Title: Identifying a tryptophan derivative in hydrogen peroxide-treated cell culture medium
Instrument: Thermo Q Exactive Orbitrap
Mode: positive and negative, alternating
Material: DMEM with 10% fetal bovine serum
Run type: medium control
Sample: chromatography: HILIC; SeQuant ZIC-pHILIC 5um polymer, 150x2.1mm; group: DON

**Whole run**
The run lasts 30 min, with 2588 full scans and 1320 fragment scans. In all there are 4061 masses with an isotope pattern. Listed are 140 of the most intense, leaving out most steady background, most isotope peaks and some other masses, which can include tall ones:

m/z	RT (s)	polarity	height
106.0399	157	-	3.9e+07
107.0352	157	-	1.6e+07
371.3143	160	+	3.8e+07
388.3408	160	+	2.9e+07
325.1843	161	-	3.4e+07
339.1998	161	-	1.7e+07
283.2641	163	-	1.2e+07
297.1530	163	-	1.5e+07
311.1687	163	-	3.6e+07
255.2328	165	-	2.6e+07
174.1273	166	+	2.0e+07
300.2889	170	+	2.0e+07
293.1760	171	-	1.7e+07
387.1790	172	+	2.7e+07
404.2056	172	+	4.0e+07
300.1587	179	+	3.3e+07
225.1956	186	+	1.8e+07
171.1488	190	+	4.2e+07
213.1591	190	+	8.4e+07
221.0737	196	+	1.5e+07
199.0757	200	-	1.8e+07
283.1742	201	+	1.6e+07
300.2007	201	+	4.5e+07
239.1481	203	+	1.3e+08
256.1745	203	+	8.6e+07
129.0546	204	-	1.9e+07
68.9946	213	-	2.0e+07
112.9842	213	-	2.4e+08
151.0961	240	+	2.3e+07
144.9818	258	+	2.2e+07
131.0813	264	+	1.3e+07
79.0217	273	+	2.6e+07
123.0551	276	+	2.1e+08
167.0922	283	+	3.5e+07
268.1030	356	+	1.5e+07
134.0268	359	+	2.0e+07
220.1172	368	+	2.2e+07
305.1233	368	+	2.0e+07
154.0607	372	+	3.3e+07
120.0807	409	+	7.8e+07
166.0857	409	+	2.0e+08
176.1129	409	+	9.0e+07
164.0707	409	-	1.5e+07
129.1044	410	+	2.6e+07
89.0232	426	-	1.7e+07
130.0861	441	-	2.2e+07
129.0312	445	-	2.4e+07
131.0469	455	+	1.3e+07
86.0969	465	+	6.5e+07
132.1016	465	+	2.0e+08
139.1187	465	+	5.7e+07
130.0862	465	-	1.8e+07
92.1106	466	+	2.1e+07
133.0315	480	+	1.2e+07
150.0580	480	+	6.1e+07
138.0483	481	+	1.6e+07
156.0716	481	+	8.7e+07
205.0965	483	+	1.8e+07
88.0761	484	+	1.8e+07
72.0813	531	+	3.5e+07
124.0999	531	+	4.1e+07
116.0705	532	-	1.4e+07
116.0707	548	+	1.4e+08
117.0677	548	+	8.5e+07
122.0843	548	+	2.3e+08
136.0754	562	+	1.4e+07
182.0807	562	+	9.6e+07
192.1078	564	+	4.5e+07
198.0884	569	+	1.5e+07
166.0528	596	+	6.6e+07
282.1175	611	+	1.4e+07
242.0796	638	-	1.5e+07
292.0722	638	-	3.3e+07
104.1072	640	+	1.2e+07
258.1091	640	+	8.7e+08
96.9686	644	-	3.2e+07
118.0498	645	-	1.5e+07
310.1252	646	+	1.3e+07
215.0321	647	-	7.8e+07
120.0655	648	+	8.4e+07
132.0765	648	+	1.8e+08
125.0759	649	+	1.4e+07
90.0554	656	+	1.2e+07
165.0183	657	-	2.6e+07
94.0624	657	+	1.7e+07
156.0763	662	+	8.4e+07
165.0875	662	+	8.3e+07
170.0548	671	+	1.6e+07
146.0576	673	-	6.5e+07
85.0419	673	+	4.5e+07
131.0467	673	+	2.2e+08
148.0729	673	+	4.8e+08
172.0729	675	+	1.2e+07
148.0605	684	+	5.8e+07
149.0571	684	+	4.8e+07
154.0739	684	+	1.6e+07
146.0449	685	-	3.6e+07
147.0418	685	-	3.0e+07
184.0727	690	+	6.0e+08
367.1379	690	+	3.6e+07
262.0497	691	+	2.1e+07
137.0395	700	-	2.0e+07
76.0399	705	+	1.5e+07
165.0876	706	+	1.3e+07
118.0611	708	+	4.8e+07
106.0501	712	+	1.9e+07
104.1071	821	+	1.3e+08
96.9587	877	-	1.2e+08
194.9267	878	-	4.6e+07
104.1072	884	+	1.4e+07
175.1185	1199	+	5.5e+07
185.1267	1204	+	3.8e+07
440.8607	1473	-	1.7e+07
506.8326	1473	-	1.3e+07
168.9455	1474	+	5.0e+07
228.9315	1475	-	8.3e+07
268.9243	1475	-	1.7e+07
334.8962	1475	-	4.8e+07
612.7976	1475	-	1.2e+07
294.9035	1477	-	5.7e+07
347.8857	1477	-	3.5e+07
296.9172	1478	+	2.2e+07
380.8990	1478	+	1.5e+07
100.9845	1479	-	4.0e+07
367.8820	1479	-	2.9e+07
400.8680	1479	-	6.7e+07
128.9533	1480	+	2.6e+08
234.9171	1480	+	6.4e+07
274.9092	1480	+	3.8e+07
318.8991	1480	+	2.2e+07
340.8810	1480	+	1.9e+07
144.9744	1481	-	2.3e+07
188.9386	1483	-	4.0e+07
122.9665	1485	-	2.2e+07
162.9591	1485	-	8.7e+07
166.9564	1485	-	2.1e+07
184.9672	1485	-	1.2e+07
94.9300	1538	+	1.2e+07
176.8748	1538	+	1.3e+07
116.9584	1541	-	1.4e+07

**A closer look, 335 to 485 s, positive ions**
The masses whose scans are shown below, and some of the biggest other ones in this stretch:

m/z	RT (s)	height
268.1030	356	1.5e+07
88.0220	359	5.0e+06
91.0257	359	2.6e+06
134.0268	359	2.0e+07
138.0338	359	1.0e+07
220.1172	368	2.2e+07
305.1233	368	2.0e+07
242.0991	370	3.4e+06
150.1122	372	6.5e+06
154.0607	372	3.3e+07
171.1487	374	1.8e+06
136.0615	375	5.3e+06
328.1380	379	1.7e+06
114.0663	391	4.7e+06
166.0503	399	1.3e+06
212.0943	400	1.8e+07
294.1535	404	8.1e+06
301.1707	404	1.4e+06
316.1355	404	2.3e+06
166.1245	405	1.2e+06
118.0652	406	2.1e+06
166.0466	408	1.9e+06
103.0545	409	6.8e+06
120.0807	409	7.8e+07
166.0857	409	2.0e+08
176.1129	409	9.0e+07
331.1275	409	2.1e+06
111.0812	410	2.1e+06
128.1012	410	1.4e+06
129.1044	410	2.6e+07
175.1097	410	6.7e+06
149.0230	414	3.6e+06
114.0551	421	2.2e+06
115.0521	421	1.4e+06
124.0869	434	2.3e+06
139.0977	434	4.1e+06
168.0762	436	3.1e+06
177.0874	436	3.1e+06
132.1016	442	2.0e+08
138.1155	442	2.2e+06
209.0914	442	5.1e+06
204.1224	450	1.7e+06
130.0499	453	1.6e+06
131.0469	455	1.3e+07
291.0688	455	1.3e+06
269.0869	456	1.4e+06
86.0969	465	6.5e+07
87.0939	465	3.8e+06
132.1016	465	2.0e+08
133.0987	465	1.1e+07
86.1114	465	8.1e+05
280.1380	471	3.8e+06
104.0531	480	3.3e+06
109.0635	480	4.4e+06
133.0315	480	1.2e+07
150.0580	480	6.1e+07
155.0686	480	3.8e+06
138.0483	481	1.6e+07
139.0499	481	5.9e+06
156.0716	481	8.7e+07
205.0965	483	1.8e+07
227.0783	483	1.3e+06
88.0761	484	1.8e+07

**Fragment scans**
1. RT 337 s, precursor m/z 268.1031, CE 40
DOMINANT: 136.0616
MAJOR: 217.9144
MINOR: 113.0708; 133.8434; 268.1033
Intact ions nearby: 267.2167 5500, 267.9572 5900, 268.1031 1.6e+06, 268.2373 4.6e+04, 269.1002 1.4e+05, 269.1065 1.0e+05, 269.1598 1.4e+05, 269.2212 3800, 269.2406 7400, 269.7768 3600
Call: Best ion formula, uncertain: C10H14N5O4+.
Possible structures for C10H13N5O4 [M+H]+ (probability): 2-(6-aminopurin-9-yl)-5-methoxyoxolane-3,4-diol, COC1OC(n2cnc3c(N)ncnc32)C(O)C1O, p=11%; 2-(hydroxymethyl)-5-(2-imino-1H-purin-9-yl)oxolane-3,4-diol, N=c1nc2c(c[nH]1)ncn2C1OC(CO)C(O)C1O, p=4%; Adenosine, Nc1ncnc2c1ncn2C1OC(CO)C(O)C1O, p=3%; other, p=82%

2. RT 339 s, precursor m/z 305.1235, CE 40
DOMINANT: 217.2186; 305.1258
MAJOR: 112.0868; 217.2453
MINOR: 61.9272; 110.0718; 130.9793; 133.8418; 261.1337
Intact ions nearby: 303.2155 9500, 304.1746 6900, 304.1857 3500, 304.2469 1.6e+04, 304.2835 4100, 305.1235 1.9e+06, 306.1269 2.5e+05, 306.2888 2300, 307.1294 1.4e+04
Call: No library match. No formula scored well.

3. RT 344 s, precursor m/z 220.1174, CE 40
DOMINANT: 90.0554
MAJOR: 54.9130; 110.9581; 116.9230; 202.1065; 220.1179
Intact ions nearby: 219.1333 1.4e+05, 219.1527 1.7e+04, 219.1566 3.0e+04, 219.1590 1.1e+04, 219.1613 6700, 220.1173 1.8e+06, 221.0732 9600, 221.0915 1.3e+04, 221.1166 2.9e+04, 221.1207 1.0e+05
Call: [M+H]+ of C9H17NO5; probably pantothenic acid, CC(C)(CO)C(O)C(=O)NCCC(=O)O or a near isomer.

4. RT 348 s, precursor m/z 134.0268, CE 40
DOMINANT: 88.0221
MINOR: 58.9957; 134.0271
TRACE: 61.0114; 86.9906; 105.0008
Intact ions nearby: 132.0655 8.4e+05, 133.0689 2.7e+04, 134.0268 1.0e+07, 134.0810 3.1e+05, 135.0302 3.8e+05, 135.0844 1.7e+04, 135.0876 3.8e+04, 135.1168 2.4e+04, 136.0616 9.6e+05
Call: Neutral formula C4H7NO2S ([M+H]+); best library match Thiazolidine-4-carboxylic acid, SMILES C1SCNC1C(=O)O.

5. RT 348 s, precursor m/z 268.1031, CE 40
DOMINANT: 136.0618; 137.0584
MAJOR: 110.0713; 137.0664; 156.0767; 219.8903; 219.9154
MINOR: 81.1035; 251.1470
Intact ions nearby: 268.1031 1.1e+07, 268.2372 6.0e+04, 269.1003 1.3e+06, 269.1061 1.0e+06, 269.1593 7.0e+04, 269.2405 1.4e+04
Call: Assigned ions: 156.0767 C6H10N3O2+, 110.0713 C5H8N3+. [M+H]+ of C10H13N5O4; a weak lead is Adenosine, Nc1ncnc2c1ncn2C1OC(CO)C(O)C1O or something close to it.
Possible structures for C10H13N5O4 [M+H]+ (probability): Adenosine, Nc1ncnc2c1ncn2C1OC(CO)C(O)C1O, p=33%; 2-(hydroxymethyl)-5-(2-imino-1H-purin-9-yl)oxolane-3,4-diol, N=c1nc2c(c[nH]1)ncn2C1OC(CO)C(O)C1O, p=4%; other, p=63%

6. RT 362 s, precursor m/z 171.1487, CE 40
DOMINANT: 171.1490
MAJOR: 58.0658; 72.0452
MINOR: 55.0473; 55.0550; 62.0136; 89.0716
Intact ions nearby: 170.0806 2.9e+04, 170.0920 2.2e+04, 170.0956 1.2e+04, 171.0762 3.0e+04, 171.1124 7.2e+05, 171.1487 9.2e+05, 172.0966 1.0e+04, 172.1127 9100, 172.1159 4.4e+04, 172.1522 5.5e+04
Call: Fragment formulas: 89.0716 C3H9N2O+, 72.0452 C3H6NO+, 58.0658 C3H8N+. Composition C9H19N2O+; not identified further.

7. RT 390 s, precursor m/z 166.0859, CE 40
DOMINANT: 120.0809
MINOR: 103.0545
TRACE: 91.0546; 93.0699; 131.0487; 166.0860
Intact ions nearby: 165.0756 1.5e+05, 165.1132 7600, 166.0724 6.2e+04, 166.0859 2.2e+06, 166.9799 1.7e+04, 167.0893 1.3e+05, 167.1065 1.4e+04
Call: Phenylalanine, C9H11NO2, [M+H]+, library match (level 2). SMILES NC(Cc1ccccc1)C(=O)O. Class: Carboxylic acids and derivatives.

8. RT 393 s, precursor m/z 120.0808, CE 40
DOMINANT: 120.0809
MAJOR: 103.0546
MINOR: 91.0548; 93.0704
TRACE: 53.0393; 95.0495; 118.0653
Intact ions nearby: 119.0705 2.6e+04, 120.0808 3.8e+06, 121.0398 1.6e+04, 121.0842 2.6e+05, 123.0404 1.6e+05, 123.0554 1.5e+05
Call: Elutes with scan 7, which has this ion among its fragments, so it may be a piece broken off in the ion source. From this scan alone: Composition C8H10N+; not identified further. May be an in-source fragment.

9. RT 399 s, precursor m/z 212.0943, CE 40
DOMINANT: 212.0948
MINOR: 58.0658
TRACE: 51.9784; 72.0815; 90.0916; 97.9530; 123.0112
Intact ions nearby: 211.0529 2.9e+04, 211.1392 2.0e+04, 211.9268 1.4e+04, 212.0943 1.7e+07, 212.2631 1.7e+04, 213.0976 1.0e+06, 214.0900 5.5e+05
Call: Composition C7H18NO4S+; not identified further.

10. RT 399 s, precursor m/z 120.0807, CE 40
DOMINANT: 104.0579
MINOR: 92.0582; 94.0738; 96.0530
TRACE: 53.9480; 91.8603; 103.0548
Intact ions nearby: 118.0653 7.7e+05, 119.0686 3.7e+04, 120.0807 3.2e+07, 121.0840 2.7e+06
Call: Elutes with scan 7, which has this ion among its fragments, so it may be a piece broken off in the ion source. From this scan alone: Composition C8H10N+; not identified further. May be an in-source fragment. Some main peaks are unassigned, so the spectrum may be mixed.

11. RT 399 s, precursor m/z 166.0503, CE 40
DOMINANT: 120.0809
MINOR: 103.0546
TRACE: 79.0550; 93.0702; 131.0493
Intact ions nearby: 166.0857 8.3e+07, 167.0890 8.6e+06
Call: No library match. No formula scored well. The spectrum may be mixed.

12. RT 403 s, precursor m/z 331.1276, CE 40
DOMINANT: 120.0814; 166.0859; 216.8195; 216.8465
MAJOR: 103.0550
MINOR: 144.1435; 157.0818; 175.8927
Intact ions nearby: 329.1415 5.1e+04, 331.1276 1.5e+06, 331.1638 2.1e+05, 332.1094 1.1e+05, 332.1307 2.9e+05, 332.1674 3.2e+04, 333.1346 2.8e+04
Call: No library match. No formula scored well.

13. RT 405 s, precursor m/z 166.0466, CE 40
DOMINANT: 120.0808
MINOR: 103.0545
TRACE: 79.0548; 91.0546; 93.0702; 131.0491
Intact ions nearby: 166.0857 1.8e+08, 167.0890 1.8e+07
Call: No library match. No formula scored well. The spectrum may be mixed.

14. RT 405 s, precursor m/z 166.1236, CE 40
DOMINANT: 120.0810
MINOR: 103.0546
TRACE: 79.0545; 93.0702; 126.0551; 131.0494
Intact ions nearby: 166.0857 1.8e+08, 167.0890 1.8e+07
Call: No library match. No formula scored well. The spectrum may be mixed.

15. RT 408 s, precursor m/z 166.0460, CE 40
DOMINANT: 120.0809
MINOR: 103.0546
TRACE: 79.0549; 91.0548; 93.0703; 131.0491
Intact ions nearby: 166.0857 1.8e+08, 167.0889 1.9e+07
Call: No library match. No formula scored well. The spectrum may be mixed.

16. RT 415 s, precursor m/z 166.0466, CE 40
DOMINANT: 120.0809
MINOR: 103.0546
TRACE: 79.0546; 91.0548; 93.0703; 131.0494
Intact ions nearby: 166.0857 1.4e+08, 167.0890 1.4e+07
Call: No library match. No formula scored well. The spectrum may be mixed.

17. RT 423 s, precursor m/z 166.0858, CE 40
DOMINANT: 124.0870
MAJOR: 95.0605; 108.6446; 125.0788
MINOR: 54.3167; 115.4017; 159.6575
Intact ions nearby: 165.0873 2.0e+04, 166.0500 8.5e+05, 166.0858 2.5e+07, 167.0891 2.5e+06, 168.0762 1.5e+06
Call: Composition C9H12NO2+; not identified further. Some main peaks are unassigned, so the spectrum may be mixed.

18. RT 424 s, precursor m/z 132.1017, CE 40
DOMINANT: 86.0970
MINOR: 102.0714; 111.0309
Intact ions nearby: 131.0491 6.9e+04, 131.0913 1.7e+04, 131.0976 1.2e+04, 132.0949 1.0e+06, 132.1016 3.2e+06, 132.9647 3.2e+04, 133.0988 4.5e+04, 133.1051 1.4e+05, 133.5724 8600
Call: C6H14NO2+; most likely C6H13NO2 as [M+H]+. No structure assigned. Class: Carboxylic acids and derivatives.
Possible structures for C6H13NO2 [M+H]+ (probability): Isoleucine, CCC(C)C(N)C(=O)O, p=27%; Leucine, CC(C)CC(N)C(=O)O, p=5%; other, p=68%

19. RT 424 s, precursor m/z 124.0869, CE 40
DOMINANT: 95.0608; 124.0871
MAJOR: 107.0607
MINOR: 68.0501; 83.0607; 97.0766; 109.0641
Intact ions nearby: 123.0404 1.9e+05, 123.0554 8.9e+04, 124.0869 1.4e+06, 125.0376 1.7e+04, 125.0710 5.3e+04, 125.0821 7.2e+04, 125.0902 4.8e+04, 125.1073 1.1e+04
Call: Composition C6H10N3+; not identified further.

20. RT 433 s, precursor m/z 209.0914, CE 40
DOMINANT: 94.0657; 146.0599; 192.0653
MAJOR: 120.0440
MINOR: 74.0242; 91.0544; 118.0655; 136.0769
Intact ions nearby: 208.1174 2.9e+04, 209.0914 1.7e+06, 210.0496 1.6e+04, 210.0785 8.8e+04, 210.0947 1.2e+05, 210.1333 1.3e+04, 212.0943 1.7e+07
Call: Level 2: Kynurenine | C10H12N2O3 | [M+H]+ | Nc1ccccc1C(=O)CC(N)C(=O)O. Compound class: Organooxygen compounds.

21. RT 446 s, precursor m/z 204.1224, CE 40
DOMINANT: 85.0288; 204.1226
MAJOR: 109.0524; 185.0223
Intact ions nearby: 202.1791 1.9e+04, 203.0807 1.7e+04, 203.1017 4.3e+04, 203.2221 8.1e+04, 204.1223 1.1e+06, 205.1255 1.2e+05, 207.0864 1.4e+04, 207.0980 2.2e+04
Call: Composition C9H18NO4+; not identified further.

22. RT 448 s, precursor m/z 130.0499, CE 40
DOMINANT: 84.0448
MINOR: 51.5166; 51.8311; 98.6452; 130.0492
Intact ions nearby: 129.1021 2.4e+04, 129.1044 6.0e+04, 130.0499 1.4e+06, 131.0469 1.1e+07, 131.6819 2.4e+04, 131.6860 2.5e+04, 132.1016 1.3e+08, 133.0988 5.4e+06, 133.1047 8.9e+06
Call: Composition C5H8NO3+; not identified further. A better scan would help confirm this.
Possible structures (probability): Pyroglutamic acid, O=C1CCC(C(=O)O)N1 as [M+H]+, p=22%; glutamic acid, NC(CCC(=O)O)C(=O)O as [M+H-H2O]+, p=6%; 4-hydroxy-2,3-dihydro-1H-pyrrole-2-carboxylic acid, O=C(O)C1CC(O)=CN1 as [M+H]+, p=5%; 3,4-dihydro-2H-1,4-oxazine-3-carboxylic acid, O=C(O)C1COC=CN1 as [M+H]+, p=4%; other, p=63%

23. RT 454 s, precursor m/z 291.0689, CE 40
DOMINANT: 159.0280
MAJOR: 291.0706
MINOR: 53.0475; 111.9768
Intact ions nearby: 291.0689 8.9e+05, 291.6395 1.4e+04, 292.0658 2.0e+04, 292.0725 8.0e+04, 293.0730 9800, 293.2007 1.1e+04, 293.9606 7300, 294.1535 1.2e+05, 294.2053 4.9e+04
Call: Best ion formula, uncertain: C10H12N4NaO5+.
Possible structures for C10H12N4O5 [M+Na]+ (probability): Inosine, O=c1nc[nH]c2c1ncn2C1OC(CO)C(O)C1O, p=38%; other, p=62%

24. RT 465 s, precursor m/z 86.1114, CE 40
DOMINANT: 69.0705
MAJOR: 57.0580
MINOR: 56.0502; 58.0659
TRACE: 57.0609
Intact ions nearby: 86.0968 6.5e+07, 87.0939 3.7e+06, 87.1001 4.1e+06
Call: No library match. No formula scored well. The spectrum may be mixed.

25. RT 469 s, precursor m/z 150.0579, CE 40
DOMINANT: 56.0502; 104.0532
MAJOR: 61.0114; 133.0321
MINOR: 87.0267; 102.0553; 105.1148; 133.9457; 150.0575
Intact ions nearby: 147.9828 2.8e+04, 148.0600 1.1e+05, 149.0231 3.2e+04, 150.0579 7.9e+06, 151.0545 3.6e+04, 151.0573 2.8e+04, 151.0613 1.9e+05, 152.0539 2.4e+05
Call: Level 2: Methionine | C5H11NO2S | [M+H]+ | CSCCC(N)C(=O)O. Compound class: Organic acids and derivatives > Carboxylic acids and derivatives.

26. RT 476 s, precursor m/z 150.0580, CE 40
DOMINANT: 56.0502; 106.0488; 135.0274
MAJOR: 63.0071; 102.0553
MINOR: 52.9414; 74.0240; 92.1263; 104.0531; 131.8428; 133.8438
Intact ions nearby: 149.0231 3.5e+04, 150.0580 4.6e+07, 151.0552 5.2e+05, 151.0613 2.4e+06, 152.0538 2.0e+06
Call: Likely Methionine, CSCCC(N)C(=O)O (C5H11NO2S, [M+H]+). Some main peaks are unassigned, so the spectrum may be mixed.

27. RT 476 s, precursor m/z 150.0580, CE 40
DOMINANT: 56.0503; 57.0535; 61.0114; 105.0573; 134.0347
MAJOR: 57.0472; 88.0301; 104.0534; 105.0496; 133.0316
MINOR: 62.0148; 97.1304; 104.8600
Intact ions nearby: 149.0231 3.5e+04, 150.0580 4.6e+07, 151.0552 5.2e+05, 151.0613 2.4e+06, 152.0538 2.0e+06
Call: Assigned ions: 133.0316 C5H9O2S+, 104.0534 C4H10NS+, 61.0114 C2H5S+, 56.0503 C3H6N+. Composition C5H12NO2S+; not identified further. Some main peaks are unassigned, so the spectrum may be mixed.

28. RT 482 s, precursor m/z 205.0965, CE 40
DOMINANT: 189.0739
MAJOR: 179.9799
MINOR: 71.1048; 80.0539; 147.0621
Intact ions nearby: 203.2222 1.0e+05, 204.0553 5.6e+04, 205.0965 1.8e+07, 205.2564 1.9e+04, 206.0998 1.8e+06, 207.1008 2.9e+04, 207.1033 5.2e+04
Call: Composition C11H13N2O2+; not identified further. A better scan would help confirm this. Some main peaks are unassigned, so the spectrum may be mixed.

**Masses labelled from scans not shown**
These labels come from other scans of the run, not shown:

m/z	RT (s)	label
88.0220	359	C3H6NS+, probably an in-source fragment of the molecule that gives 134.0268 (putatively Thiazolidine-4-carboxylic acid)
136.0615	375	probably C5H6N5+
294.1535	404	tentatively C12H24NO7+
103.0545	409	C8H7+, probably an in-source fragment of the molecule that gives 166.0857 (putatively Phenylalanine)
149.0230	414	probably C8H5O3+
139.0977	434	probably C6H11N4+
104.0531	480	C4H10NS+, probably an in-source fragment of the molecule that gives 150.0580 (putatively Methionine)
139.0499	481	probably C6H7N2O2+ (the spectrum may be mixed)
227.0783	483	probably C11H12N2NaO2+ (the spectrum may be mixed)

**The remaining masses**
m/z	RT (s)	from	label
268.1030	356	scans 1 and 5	tentatively Adenosine or an isomer, C10H13N5O4 [M+H]+
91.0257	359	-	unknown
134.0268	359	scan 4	putatively Thiazolidine-4-carboxylic acid, C4H7NO2S [M+H]+
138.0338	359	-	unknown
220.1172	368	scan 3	likely pantothenic acid or an isomer, C9H17NO5 [M+H]+
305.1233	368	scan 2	unknown
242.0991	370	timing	probably [M+Na]+ of the molecule that gives 220.1172 (likely pantothenic acid or an isomer)
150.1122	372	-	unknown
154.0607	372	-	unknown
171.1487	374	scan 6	C9H19N2O+
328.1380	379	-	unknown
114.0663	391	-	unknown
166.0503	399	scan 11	unknown
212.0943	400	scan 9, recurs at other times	C7H18NO4S+ (perhaps background, or a peak's tail)
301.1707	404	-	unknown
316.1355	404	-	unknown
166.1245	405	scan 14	unknown
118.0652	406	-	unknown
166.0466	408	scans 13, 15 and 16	unknown
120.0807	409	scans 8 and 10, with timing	C8H10N+, probably an in-source fragment of the molecule that gives 166.0857 (putatively Phenylalanine)
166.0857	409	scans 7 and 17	putatively Phenylalanine, C9H11NO2 [M+H]+
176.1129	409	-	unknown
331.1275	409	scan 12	unknown
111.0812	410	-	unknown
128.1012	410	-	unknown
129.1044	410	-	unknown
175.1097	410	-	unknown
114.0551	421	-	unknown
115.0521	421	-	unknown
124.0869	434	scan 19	C6H10N3+
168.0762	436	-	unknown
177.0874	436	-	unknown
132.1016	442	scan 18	probably C6H13NO2 [M+H]+
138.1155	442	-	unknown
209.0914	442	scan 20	putatively Kynurenine, C10H12N2O3 [M+H]+
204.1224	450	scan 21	C9H18NO4+
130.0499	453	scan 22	probably C5H8NO3+
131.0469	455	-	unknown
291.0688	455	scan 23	tentatively C10H12N4NaO5+
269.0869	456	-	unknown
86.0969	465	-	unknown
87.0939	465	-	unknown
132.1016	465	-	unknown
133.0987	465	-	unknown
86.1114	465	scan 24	unknown
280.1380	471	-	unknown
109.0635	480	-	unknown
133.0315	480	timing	probably [M+H-NH3]+ of the molecule that gives 150.0580 (putatively Methionine)
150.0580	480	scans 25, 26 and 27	putatively Methionine, C5H11NO2S [M+H]+
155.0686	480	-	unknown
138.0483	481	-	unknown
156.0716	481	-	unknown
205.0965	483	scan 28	probably C11H13N2O2+ (the spectrum may be mixed)
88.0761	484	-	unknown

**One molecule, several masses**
- At 359 s, 2 masses probably come from one molecule, putatively Thiazolidine-4-carboxylic acid (C4H7NO2S): 134.0268 [M+H]+ and 88.0220 fragment.
- At 368 s, 2 masses probably come from one molecule, likely pantothenic acid or an isomer (C9H17NO5): 220.1172 [M+H]+ and 242.0991 [M+Na]+.
- At 409 s, 3 masses probably come from one molecule, putatively Phenylalanine (C9H11NO2): 166.0857 [M+H]+, 103.0545 fragment and 120.0807 fragment.
- At 480 s, 3 masses probably come from one molecule, putatively Methionine (C5H11NO2S): 150.0580 [M+H]+, 133.0315 [M+H-NH3]+ and 104.0531 fragment.